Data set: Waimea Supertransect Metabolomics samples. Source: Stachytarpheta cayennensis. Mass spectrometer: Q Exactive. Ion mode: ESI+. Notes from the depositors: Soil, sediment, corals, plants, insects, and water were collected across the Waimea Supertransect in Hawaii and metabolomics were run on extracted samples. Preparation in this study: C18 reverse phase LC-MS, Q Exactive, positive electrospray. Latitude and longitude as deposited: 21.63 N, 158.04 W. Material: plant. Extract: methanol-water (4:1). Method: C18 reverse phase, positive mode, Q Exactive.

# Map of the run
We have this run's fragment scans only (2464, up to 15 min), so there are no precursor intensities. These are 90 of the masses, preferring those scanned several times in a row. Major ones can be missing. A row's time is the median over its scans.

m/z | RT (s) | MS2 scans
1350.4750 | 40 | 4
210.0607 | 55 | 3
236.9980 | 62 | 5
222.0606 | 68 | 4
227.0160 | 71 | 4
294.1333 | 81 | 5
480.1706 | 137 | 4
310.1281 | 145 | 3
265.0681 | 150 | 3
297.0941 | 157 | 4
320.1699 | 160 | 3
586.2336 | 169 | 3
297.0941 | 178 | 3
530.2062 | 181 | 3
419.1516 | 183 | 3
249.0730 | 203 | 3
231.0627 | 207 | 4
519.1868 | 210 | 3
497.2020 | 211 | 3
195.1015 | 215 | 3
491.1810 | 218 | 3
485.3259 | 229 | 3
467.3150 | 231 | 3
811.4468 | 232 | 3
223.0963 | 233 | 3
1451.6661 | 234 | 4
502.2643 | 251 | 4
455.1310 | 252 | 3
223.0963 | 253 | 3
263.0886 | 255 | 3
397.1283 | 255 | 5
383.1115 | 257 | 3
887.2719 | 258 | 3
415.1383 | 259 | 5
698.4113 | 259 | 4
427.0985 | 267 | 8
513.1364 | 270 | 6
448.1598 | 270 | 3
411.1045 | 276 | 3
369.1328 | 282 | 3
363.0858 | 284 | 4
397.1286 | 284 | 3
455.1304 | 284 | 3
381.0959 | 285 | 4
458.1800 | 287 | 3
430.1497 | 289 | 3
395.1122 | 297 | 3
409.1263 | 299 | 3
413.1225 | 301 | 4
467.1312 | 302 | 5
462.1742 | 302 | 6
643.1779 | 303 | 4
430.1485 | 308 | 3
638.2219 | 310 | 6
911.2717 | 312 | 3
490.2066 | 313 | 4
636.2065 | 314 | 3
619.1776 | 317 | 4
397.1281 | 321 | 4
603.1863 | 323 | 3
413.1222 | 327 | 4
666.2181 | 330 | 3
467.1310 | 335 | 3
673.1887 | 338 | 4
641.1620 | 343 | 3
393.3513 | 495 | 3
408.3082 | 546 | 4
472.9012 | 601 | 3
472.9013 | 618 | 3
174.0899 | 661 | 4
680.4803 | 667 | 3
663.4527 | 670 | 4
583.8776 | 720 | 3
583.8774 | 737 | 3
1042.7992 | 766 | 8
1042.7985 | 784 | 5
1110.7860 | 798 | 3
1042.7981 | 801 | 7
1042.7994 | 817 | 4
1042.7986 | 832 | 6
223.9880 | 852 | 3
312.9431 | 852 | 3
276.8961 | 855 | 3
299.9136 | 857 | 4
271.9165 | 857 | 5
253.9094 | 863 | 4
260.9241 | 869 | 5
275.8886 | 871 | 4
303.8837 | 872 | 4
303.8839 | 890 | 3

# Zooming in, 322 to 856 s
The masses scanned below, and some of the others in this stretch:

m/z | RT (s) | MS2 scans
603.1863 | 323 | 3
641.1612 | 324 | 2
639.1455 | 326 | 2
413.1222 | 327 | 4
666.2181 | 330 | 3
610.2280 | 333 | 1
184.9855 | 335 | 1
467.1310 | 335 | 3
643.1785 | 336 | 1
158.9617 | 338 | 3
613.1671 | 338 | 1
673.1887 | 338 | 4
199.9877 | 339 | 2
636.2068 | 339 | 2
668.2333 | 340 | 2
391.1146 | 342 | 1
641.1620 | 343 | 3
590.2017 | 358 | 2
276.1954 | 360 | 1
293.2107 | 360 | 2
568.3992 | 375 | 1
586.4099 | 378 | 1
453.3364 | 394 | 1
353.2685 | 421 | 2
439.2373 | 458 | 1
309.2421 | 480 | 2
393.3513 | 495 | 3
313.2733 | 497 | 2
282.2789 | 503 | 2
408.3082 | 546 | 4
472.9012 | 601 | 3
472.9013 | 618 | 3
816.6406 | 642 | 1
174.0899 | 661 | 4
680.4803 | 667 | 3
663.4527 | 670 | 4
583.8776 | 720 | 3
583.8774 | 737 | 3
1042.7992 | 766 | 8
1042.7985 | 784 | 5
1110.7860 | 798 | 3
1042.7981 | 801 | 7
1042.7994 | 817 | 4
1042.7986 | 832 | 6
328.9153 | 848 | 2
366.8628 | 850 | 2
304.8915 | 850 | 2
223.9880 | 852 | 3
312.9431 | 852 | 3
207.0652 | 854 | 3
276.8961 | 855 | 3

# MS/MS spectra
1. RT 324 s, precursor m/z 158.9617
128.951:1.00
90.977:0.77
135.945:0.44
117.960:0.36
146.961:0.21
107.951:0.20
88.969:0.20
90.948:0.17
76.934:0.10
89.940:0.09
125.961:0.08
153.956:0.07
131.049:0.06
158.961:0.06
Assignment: Reads as salt cluster ion.

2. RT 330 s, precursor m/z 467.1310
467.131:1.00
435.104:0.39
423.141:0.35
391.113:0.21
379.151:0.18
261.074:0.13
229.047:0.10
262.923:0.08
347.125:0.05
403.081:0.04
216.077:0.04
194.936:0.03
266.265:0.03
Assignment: Likely formula C23H24O9 ([M+Na]+, ion C23H24NaO9+).
Peak assignments: m/z 467.131 precursor; m/z 423.141 C22H24NaO7+ (loss of CO2); m/z 379.151 C21H24NaO5+ (loss of C2O4); m/z 347.125 C20H20NaO4+; m/z 261.074 C12H14NaO5+; m/z 229.047 C11H10NaO4+

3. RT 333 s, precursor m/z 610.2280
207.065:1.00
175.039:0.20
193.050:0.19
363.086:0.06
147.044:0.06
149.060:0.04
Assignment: Best ion formula, uncertain: C32H36NO11+.
Peak assignments: m/z 363.086 C21H15O6+; m/z 207.065 C11H11O4+; m/z 193.050 C10H9O4+; m/z 175.039 C10H7O3+; m/z 149.060 C9H9O2+; m/z 147.044 C9H7O2+

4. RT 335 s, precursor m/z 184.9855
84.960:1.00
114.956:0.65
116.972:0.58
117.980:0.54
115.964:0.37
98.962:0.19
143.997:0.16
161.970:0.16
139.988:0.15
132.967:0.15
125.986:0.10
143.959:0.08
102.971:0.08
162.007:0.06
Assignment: Reads as inorganic or metal-containing ion.

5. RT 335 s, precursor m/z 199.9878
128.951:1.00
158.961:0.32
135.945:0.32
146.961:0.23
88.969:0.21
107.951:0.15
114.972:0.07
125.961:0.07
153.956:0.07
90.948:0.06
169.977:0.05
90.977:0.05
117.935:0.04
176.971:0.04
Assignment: Reads as inorganic or metal-containing ion.

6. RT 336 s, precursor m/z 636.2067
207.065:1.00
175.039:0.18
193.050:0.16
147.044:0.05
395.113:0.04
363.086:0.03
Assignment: Likely formula C33H30O12 ([M+NH4]+, ion C33H34NO12+).
Peak assignments: m/z 207.065 C11H11O4+; m/z 193.050 C10H9O4+; m/z 175.039 C10H7O3+; m/z 147.044 C9H7O2+

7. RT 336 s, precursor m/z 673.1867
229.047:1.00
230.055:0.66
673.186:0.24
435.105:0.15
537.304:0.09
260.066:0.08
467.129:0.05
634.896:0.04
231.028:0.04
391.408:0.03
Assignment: Likely formula C34H34O13 ([M+Na]+, ion C34H34NaO13+). A better scan would help confirm this.
Peak assignments: m/z 673.186 precursor; m/z 467.129 C32H19O4+; m/z 435.105 C22H20NaO8+; m/z 230.055 C11H11NaO4+•; m/z 229.047 C11H10NaO4+

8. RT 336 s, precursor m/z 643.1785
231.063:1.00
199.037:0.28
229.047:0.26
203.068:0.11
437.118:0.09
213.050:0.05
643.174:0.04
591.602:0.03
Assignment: Likely formula C33H32O12 ([M+Na]+, ion C33H32NaO12+).
Peak assignments: m/z 643.174 precursor; m/z 437.118 C31H17O3+; m/z 231.063 C11H12NaO4+; m/z 229.047 C11H10NaO4+; m/z 203.068 C10H12NaO3+; m/z 199.037 C10H8NaO3+

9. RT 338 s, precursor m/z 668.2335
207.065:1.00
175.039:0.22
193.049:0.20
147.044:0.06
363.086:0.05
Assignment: Elutes with scan 7, and together they fit one molecule, C34H34O13, as [M+Na]+ there and [M+NH4]+ here. The ion is then C34H38NO13+.
Peak assignments: m/z 363.086 C21H15O6+; m/z 207.065 C11H11O4+; m/z 193.049 C10H9O4+; m/z 175.039 C10H7O3+; m/z 147.044 C9H7O2+

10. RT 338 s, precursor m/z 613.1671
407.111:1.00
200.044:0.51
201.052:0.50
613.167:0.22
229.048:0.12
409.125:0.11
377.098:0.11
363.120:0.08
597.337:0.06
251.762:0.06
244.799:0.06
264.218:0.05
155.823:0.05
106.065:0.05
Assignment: Best ion formula, uncertain: C32H30NaO11+. Another ion of the same compound would help confirm this.
Peak assignments: m/z 613.167 precursor; m/z 409.125 C21H22NaO7+; m/z 407.111 C21H20NaO7+; m/z 363.120 C20H20NaO5+; m/z 229.048 C11H10NaO4+; m/z 201.052 C10H10NaO3+; m/z 200.044 C10H9NaO3+•

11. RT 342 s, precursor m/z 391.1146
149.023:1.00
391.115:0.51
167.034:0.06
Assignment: Best ion formula, uncertain: C21H20NaO6+. A better scan would help confirm this.
Peak assignments: m/z 391.115 precursor; m/z 167.034 C8H7O4+; m/z 149.023 C8H5O3+

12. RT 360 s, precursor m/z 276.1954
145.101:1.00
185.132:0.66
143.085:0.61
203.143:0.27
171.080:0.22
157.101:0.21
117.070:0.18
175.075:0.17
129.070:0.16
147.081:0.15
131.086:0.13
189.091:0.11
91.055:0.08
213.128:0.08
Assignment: Ion formula C17H26NO2+; adduct and structure open.
Peak assignments: m/z 213.128 C15H17O+; m/z 203.143 C14H19O+ (loss of C3H7NO); m/z 189.091 C12H13O2+ (loss of C5H13N); m/z 185.132 C14H17+ (loss of C3H9NO2); m/z 175.075 C11H11O2+; m/z 157.101 C12H13+; m/z 147.081 C10H11O+; m/z 145.101 C11H13+; m/z 143.085 C11H11+; m/z 131.086 C10H11+; m/z 129.070 C10H9+; m/z 117.070 C9H9+; m/z 91.055 C7H7+

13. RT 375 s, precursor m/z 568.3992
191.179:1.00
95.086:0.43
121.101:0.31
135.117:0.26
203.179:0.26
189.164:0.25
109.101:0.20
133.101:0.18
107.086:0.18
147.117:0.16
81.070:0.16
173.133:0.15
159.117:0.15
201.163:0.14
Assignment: Ion formula C35H54NO5+; adduct and structure open. Class: Prenol lipids.
Peak assignments: m/z 203.179 C15H23+; m/z 201.163 C15H21+; m/z 191.179 C14H23+; m/z 189.164 C14H21+; m/z 173.133 C13H17+; m/z 159.117 C12H15+; m/z 147.117 C11H15+; m/z 135.117 C10H15+; m/z 133.101 C10H13+; m/z 121.101 C9H13+; m/z 109.101 C8H13+; m/z 107.086 C8H11+; m/z 95.086 C7H11+; m/z 81.070 C6H9+

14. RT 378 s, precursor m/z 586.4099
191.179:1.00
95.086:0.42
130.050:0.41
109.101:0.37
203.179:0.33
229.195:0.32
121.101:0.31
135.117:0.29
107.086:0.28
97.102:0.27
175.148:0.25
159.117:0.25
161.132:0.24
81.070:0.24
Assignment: Likely formula C35H55NO6 ([M+H]+, ion C35H56NO6+).
Peak assignments: m/z 229.195 C17H25+; m/z 203.179 C15H23+; m/z 191.179 C14H23+; m/z 175.148 C13H19+; m/z 161.132 C12H17+; m/z 159.117 C12H15+; m/z 135.117 C10H15+; m/z 130.050 C5H8NO3+; m/z 121.101 C9H13+; m/z 109.101 C8H13+; m/z 107.086 C8H11+; m/z 97.102 C7H13+; m/z 95.086 C7H11+; m/z 81.070 C6H9+

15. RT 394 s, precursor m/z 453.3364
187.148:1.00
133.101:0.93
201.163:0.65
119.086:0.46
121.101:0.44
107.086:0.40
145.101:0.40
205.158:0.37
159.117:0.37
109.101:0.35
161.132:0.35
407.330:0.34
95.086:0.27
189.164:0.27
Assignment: [M+H-H2O]+ of C30H46O4; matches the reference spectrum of C=C(C)C1CCC2(C(=O)O)CCC3(C)C(CCC4C5(C)CCC(=O)C(C)(C)C5C(O)CC43C)C12. Stereochemistry is not determined. (Lipids and lipid-like molecules > Prenol lipids).
Peak assignments: m/z 407.330 C29H43O+ (loss of CH2O2); m/z 205.158 C14H21O+; m/z 201.163 C15H21+; m/z 189.164 C14H21+; m/z 187.148 C14H19+; m/z 161.132 C12H17+; m/z 159.117 C12H15+; m/z 145.101 C11H13+; m/z 133.101 C10H13+; m/z 121.101 C9H13+; m/z 119.086 C9H11+; m/z 109.101 C8H13+; m/z 107.086 C8H11+

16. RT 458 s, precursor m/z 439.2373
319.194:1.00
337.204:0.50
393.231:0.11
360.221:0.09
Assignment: Formula candidates: C29H31N2O2+, score 0.90. Top candidate: [M+H]+ of C29H30N2O2.

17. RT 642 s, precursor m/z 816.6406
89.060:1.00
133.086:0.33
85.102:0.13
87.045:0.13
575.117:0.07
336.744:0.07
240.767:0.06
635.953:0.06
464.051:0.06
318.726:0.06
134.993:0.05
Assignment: Likely formula C42H86O13 ([M+NH4]+, ion C42H90NO13+). Class: Organooxygen compounds.
Ranked candidates for C42H86O13 [M+NH4]+: CCCCCCCCCCCCCCCCCCOCCOCCOCCOCCOCCOCCOCCOCCOCCOCCOCCOCCO, p=48%; CCCCCCCCC(CCCCCCCC)COCCOCCOCCOCCOCCOCCOCCOCCOCCOCCOCCOCCO, p=3%; none of these, p=49%
Peak assignments: m/z 134.993 C3H3O6+; m/z 133.086 C6H13O3+; m/z 89.060 C4H9O2+; m/z 87.045 C4H7O2+; m/z 85.102 C6H13+

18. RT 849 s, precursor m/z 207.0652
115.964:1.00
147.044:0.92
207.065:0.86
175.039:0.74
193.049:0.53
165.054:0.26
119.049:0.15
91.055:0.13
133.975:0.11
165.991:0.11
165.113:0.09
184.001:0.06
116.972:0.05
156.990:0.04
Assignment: Ion formula C11H11O4+; adduct and structure open.
Peak assignments: m/z 207.065 precursor; m/z 193.049 C10H9O4+ (loss of CH2); m/z 175.039 C10H7O3+ (loss of CH4O); m/z 165.054 C9H9O3+ (loss of C2H2O); m/z 147.044 C9H7O2+ (loss of C2H4O2); m/z 119.049 C8H7O+ (loss of C3H4O3); m/z 91.055 C7H7+

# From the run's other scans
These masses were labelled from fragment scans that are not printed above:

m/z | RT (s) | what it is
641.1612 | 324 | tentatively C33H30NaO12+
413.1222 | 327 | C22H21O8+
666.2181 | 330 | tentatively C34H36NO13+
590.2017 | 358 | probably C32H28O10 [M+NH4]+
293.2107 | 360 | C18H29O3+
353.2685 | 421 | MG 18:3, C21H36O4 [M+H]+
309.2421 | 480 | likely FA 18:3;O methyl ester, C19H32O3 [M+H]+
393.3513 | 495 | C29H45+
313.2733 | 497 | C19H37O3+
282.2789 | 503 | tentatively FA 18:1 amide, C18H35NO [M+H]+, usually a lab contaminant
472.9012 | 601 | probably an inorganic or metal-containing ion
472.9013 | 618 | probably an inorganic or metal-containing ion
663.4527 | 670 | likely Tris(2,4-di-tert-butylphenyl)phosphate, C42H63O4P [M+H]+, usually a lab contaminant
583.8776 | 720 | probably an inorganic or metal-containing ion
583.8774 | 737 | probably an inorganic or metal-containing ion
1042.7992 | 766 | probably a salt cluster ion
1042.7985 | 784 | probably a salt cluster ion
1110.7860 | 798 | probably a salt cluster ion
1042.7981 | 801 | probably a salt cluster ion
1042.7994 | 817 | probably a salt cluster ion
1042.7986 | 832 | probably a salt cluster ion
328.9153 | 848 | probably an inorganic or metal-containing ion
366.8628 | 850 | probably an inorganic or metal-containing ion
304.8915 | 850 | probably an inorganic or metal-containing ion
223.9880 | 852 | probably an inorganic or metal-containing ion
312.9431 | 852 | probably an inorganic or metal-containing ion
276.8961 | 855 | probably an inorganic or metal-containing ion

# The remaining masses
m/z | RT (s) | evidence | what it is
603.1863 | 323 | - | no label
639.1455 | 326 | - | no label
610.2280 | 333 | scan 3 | tentatively C32H36NO11+
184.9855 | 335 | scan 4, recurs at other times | probably an inorganic or metal-containing ion (perhaps background, or a peak's tail)
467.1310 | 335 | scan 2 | probably C23H24O9 [M+Na]+
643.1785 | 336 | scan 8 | probably C33H32O12 [M+Na]+
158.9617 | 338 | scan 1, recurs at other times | probably a salt cluster ion (perhaps background, or a peak's tail)
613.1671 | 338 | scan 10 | tentatively C32H30NaO11+
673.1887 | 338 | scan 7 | probably C34H34O13 [M+Na]+
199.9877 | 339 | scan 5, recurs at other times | probably an inorganic or metal-containing ion (perhaps background, or a peak's tail)
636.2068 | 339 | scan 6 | probably C33H30O12 [M+NH4]+
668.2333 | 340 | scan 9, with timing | probably [M+NH4]+ of the molecule that gives 673.1887 (C34H34O13)
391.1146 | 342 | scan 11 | tentatively C21H20NaO6+
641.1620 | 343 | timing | probably [M+Na]+ of the molecule that gives 636.2068 (C33H30O12)
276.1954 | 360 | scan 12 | C17H26NO2+
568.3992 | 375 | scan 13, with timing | probably [M+H-H2O]+ of the molecule that gives 586.4099 (C35H55NO6)
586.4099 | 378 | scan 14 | probably C35H55NO6 [M+H]+
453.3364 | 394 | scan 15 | putatively C=C(C)C1CCC2(C(=O)O)CCC3(C)C(CCC4C5(C)CCC(=O)C(C)(C)C5C(O)CC43C)C12, C30H46O4 [M+H-H2O]+
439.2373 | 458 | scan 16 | no label
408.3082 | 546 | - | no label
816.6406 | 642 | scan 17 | probably C42H86O13 [M+NH4]+
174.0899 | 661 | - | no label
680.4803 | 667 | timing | probably [M+NH4]+ of the molecule that gives 663.4527 (likely Tris(2,4-di-tert-butylphenyl)phosphate), usually a lab contaminant
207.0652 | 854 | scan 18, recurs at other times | C11H11O4+ (perhaps background, or a peak's tail)

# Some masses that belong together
- At 338 s, 2 masses probably come from one molecule, C34H34O13: 673.1887 [M+Na]+ and 668.2333 [M+NH4]+.
- At 339 s, 2 masses probably come from one molecule, C33H30O12: 636.2068 [M+NH4]+ and 641.1620 [M+Na]+.
- At 378 s, 2 masses probably come from one molecule, C35H55NO6: 586.4099 [M+H]+ and 568.3992 [M+H-H2O]+.
- At 670 s, 2 masses probably come from one molecule, likely Tris(2,4-di-tert-butylphenyl)phosphate (C42H63O4P), usually a lab contaminant: 663.4527 [M+H]+ and 680.4803 [M+NH4]+.